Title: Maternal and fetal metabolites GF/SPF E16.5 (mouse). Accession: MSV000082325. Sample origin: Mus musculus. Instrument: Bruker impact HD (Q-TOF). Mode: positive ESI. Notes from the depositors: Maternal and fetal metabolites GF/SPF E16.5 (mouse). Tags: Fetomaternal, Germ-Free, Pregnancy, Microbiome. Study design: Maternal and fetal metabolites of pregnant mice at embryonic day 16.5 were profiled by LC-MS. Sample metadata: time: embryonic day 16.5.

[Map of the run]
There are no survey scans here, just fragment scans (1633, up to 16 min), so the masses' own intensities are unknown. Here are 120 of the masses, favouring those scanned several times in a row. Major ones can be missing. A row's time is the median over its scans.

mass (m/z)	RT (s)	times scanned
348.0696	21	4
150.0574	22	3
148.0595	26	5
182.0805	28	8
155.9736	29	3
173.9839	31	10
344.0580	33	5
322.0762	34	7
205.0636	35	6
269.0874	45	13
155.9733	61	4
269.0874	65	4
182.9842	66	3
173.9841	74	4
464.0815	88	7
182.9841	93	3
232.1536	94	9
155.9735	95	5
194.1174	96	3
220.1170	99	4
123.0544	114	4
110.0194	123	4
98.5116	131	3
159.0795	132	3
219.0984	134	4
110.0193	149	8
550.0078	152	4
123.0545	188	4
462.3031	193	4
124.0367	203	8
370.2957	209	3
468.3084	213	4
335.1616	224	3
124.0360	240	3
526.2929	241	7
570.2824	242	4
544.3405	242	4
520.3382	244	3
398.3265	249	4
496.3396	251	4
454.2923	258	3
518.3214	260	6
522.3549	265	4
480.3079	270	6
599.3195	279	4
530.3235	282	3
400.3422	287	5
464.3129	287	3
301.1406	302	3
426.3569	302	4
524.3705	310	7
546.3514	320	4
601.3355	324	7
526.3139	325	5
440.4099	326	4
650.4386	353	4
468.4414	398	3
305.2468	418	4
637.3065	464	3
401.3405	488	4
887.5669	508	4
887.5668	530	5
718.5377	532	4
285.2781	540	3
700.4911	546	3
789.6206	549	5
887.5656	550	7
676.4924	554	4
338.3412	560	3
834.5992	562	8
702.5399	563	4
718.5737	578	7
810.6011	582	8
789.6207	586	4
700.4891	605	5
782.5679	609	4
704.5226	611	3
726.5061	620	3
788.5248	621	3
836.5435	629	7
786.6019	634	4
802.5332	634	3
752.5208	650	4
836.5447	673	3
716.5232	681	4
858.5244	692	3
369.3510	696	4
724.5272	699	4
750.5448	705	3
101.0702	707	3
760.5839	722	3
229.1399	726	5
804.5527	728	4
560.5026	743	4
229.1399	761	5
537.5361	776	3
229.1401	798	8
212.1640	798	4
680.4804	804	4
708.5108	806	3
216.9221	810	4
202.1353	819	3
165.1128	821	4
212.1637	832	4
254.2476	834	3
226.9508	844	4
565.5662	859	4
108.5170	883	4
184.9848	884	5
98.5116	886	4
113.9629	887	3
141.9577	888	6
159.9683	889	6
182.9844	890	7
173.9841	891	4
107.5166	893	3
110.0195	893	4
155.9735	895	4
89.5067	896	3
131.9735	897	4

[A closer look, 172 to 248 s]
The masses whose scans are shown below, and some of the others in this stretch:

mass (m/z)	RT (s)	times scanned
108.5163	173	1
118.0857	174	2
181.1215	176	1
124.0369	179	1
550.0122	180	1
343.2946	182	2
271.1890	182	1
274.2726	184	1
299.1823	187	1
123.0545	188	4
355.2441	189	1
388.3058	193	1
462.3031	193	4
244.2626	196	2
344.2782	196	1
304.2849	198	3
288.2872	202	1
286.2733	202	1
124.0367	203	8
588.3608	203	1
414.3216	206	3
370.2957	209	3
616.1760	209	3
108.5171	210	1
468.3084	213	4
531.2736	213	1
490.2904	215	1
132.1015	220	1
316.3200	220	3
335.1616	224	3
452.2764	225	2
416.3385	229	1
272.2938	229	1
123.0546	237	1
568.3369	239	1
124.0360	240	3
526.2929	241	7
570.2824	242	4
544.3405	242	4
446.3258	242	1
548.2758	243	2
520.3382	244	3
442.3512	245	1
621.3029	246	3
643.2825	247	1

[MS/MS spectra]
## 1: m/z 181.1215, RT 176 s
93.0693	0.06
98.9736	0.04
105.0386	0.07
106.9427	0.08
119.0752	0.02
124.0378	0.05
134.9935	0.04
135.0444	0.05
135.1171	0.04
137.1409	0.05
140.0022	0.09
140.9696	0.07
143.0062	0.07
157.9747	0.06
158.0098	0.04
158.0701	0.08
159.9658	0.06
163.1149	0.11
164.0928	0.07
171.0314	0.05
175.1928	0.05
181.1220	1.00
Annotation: Tentative composition C11H17O2+. This scan alone may not settle the call.

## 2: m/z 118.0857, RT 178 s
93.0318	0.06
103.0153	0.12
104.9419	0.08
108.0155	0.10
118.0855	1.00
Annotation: Tentative composition C5H12NO2+.

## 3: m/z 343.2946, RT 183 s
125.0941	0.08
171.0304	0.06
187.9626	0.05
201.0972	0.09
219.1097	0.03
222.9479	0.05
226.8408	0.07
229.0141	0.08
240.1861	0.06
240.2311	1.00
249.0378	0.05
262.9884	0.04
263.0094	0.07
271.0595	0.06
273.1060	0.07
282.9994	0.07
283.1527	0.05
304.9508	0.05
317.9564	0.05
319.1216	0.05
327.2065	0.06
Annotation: Ion formula C19H39N2O3+; adduct and structure open. (p = 0.92).
Peaks: 240.2311: C15H30NO+

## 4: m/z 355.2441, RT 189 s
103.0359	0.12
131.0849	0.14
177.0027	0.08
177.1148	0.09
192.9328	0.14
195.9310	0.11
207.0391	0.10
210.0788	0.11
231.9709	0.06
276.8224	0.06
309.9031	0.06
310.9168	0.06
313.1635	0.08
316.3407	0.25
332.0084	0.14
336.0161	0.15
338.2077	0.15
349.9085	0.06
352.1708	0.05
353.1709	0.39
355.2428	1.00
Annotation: Tentative composition C18H36NaO5+. This ion alone may not settle the call.

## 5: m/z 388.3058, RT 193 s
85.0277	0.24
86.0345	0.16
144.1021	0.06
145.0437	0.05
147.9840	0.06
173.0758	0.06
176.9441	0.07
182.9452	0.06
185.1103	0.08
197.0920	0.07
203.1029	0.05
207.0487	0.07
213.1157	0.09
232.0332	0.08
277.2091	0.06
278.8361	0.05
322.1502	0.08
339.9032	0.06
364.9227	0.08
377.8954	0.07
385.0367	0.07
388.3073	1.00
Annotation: Lipid: CAR 14:0;O (C21H41NO5, [M+H]+).
Peaks: 388.3073: precursor; 144.1021: C7H14NO2+; 85.0277: C4H5O2+

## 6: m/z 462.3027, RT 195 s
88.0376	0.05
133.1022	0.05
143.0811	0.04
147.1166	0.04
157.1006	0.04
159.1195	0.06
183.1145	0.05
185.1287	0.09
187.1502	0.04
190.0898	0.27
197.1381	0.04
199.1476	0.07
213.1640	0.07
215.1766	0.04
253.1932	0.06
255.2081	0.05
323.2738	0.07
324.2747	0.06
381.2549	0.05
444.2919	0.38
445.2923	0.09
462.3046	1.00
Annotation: Precursor loses H2O to 444.2919. By mass alone: 157.1006 C12H13+, 147.1166 C11H15+, 143.0811 C6H11N2O2+. No confident formula. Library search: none.

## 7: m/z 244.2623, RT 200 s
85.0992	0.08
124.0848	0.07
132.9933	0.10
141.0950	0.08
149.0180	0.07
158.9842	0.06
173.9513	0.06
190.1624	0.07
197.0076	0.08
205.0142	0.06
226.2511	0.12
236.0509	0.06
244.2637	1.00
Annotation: Tentative composition C15H34NO+. This scan alone may not settle the call.

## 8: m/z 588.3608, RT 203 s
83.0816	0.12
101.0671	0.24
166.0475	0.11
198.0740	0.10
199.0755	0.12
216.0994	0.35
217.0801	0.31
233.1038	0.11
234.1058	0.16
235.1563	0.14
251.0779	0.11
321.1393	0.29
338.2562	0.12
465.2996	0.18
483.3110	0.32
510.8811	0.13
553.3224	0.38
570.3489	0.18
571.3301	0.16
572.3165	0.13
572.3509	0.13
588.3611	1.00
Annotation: Precursor loses H2O to 570.3489, H2O + NH3 to 553.3224. No confident formula. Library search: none.

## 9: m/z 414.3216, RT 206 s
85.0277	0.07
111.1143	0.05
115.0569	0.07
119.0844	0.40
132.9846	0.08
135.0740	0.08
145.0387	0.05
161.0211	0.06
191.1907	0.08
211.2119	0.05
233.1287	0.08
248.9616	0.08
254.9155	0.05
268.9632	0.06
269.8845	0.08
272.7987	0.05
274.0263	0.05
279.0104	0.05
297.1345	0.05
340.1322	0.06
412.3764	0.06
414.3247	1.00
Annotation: By mass alone: 119.0844 C9H11+, 85.0277 C4H5O2+. No confident formula. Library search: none.

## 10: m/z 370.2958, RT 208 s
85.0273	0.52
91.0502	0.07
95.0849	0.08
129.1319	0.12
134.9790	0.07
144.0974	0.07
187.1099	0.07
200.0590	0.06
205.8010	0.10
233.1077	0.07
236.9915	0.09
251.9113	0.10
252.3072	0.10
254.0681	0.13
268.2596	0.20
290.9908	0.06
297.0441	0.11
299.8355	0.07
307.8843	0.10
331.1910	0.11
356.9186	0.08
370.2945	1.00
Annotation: Tentative composition C21H40NO4+.

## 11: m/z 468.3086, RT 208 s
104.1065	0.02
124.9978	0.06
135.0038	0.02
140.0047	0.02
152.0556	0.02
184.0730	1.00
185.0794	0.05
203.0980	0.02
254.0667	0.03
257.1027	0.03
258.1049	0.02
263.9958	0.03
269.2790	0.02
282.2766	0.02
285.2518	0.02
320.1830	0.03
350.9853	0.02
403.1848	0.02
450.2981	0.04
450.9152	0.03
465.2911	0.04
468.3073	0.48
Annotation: [M+H]+ of LPC 14:0, C22H46NO7P (rule-based lipid annotation).
Peaks: 468.3073: precursor; 185.0794: C9H13O4+; 184.0730: C5H15NO4P+

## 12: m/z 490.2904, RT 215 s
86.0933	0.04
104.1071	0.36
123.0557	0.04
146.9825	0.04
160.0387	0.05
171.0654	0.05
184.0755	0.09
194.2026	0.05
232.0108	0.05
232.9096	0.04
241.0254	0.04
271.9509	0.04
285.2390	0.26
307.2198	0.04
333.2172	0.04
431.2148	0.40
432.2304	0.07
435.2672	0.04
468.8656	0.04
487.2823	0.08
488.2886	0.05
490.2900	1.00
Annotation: Appears at about the same time as scan 11, and the two masses fit one molecule, C22H46NO7P, as [M+H]+ there and [M+Na]+ here. Probably LPC 14:0, C22H46NO7P, as [M+Na]+. (p = 0.89).
Peaks: 490.2900: precursor; 431.2148: C19H37NaO7P+ loss of C3H9N; 333.2172: C17H34O4P+; 184.0755: C12H10NO+; 160.0387: C9H6NO2+; 104.1071: C5H14NO+

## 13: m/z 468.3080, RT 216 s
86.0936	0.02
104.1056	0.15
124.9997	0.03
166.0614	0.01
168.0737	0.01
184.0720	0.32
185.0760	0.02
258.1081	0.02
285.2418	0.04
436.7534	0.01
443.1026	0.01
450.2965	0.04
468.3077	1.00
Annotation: Lipid: LPC 14:0 (C22H46NO7P, [M+H]+). The spectrum gives chain length, not branching or attachment site.
Peaks: 468.3077: precursor; 450.2965: C22H45NO6P+ loss of H2O; 285.2418: C17H33O3+; 258.1081: C8H21NO6P+; 184.0720: C5H15NO4P+; 124.9997: C2H6O4P+; 104.1056: C5H14NO+

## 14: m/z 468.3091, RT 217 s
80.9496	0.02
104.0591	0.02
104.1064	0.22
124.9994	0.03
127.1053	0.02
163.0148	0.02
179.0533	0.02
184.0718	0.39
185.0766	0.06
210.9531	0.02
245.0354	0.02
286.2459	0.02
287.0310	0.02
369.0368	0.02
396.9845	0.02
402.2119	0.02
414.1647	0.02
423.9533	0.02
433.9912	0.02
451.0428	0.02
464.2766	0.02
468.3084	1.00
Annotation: LPC 14:0, C22H46NO7P, [M+H]+; lysophosphatidylcholine by its class-specific fragments.
Peaks: 468.3084: precursor; 184.0718: C5H15NO4P+; 124.9994: C2H6O4P+; 104.1064: C5H14NO+

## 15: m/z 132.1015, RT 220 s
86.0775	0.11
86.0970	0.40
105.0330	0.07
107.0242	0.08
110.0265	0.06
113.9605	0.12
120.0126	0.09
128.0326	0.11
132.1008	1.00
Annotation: Likely formula C6H13NO2 ([M+H]+, ion C6H14NO2+).

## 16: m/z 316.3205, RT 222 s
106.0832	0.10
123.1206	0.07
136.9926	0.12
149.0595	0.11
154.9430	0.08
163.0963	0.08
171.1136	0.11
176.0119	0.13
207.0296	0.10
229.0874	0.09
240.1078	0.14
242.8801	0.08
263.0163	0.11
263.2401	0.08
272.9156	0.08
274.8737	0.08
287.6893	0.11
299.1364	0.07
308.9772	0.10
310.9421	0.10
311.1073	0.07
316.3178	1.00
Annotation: Tentative composition C19H42NO2+.

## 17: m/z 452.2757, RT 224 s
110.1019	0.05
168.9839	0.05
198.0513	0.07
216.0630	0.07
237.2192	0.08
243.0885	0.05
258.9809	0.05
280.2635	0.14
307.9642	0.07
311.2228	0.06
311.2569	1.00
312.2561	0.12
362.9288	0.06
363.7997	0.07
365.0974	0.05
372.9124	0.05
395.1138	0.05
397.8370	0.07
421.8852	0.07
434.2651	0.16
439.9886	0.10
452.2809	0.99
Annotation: [M+H]+ of LPE 16:1, C21H42NO7P (rule-based lipid annotation).
Peaks: 434.2651: C21H41NO6P+ loss of H2O; 311.2569: C19H35O3+; 280.2635: C18H34NO+; 237.2192: C16H29O+; 216.0630: C5H15NO6P+; 198.0513: C5H13NO5P+

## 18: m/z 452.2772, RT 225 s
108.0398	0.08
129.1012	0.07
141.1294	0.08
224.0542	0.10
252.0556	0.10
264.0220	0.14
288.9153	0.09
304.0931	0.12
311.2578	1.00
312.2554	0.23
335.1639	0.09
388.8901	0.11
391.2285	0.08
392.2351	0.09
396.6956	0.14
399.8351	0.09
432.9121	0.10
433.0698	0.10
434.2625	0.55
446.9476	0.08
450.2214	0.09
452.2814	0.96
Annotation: Level 3: LPE 16:1 | C21H42NO7P | [M+H]+. Double-bond position and branching are not determined.
Peaks: 434.2625: C21H41NO6P+ loss of H2O; 311.2578: C19H35O3+

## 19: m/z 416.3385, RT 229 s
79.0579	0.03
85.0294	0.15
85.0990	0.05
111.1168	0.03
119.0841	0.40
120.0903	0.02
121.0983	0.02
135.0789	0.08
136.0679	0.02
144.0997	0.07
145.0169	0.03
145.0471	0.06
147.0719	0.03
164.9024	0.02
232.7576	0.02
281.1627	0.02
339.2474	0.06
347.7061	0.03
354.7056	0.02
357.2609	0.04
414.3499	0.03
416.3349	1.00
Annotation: By mass alone: 119.0841 C9H11+, 111.1168 C8H15+. No confident formula. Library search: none.

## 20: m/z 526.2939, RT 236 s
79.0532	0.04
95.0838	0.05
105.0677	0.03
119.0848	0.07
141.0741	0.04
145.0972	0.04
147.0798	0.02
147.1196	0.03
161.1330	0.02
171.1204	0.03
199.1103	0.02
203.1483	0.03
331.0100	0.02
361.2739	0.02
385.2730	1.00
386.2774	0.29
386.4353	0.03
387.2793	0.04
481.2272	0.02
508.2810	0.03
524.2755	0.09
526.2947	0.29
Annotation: Lipid: LPE 22:6 (C27H44NO7P, [M+H]+). The chain is known only by its carbons and double bonds.
Peaks: 526.2947: precursor; 385.2730: C25H37O3+; 119.0848: C9H11+; 79.0532: C6H7+

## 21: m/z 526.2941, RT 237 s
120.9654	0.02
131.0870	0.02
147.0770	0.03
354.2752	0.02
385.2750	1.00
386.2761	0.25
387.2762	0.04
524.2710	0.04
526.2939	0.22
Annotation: [M+H]+ of LPE 22:6, C27H44NO7P (rule-based lipid annotation). The chain is known only by its carbons and double bonds.

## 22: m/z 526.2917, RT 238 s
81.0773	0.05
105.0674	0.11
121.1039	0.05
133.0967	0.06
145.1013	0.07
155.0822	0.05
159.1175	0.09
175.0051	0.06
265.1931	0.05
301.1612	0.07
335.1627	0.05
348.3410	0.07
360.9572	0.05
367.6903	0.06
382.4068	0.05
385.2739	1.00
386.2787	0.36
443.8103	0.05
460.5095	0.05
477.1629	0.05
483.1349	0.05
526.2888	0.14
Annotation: [M+H]+ of LPE 22:6, C27H44NO7P (rule-based lipid annotation).
Peaks: 526.2888: precursor; 385.2739: C25H37O3+; 265.1931: C20H25+; 155.0822: C5H16O3P+; 145.1013: C11H13+

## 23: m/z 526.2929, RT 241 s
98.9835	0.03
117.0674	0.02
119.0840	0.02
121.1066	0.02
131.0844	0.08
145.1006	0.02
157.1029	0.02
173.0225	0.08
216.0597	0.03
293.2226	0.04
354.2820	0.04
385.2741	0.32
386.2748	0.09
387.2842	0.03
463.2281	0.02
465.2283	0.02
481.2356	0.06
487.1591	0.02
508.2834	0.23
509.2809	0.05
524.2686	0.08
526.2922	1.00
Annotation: Fragments are those of a lysophosphatidylethanolamine. Mass fits LPE 22:6, C27H44NO7P, as [M+H]+.
Peaks: 526.2922: precursor; 385.2741: C25H37O3+; 293.2226: C15H34O3P+; 145.1006: C11H13+; 131.0844: C10H11+; 98.9835: H4O4P+

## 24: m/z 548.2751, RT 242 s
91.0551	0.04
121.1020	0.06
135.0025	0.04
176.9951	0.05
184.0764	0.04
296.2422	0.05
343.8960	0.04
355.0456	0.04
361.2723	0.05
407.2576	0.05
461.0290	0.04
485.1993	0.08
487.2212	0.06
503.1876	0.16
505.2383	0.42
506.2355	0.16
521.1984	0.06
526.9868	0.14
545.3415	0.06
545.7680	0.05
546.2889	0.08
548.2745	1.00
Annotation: Appears at about the same time as scan 20, and the two masses fit one molecule, C27H44NO7P, as [M+H]+ there and [M+Na]+ here. That would make the ion C27H44NNaO7P+.

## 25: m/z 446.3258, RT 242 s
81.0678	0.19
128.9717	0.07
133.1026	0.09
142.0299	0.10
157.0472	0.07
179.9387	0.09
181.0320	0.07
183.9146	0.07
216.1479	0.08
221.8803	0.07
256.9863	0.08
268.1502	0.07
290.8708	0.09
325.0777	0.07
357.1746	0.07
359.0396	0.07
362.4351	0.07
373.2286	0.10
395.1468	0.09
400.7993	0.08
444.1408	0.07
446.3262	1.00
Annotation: Tentative composition C27H44NO4+.

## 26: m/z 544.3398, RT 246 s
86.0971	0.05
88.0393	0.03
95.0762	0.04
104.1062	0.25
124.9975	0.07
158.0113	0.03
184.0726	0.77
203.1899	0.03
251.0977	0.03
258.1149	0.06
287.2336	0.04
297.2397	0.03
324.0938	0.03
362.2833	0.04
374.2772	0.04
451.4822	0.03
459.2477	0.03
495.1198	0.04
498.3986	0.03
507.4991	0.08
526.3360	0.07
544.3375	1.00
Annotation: Fragments are those of a lysophosphatidylcholine. Mass fits LPC 20:4, C28H50NO7P, as [M+H]+.
Peaks: 544.3375: precursor; 459.2477: C23H40O7P+ loss of C5H11N; 362.2833: C26H36N+; 297.2397: C18H33O3+; 184.0726: C5H15NO4P+; 104.1062: C5H14NO+; 88.0393: C3H6NO2+

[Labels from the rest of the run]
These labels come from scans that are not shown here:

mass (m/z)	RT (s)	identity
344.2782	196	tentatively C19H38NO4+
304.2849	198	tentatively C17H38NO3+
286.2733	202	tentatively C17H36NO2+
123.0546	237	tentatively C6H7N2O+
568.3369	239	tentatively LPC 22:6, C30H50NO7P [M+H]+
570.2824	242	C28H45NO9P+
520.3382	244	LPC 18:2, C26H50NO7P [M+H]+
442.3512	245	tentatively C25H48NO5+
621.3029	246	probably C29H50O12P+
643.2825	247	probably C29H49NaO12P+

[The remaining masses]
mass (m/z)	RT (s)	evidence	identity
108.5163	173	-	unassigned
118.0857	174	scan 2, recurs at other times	tentatively C5H12NO2+ (perhaps background, or a peak's tail)
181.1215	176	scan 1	tentatively C11H17O2+
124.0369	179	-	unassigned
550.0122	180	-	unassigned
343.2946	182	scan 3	C19H39N2O3+
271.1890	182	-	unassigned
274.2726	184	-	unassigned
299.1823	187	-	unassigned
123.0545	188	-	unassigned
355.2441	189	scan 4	tentatively C18H36NaO5+
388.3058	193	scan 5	CAR 14:0;O, C21H41NO5 [M+H]+
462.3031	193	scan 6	unassigned
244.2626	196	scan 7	tentatively C15H34NO+
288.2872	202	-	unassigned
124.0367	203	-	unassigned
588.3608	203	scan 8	unassigned
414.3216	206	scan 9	unassigned
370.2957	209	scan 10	tentatively C21H40NO4+
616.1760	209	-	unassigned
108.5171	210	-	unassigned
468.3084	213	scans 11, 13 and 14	LPC 14:0, C22H46NO7P [M+H]+
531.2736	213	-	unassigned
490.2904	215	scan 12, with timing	probably [M+Na]+ of the molecule that gives 468.3084 (LPC 14:0)
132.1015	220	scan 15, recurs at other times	probably C6H13NO2 [M+H]+ (perhaps background, or a peak's tail)
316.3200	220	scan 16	tentatively C19H42NO2+
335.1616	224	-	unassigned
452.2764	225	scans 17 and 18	LPE 16:1, C21H42NO7P [M+H]+
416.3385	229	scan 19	unassigned
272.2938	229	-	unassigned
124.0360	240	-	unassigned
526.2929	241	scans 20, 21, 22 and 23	LPE 22:6, C27H44NO7P [M+H]+
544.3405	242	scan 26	LPC 20:4, C28H50NO7P [M+H]+
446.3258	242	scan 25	tentatively C27H44NO4+
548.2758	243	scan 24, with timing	probably [M+Na]+ of the molecule that gives 526.2929 (LPE 22:6)

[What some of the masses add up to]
- At 213 s, 2 masses probably come from one molecule, LPC 14:0 (C22H46NO7P): 468.3084 [M+H]+ and 490.2904 [M+Na]+.
- At 241 s, 2 masses probably come from one molecule, LPE 22:6 (C27H44NO7P): 526.2929 [M+H]+ and 548.2758 [M+Na]+.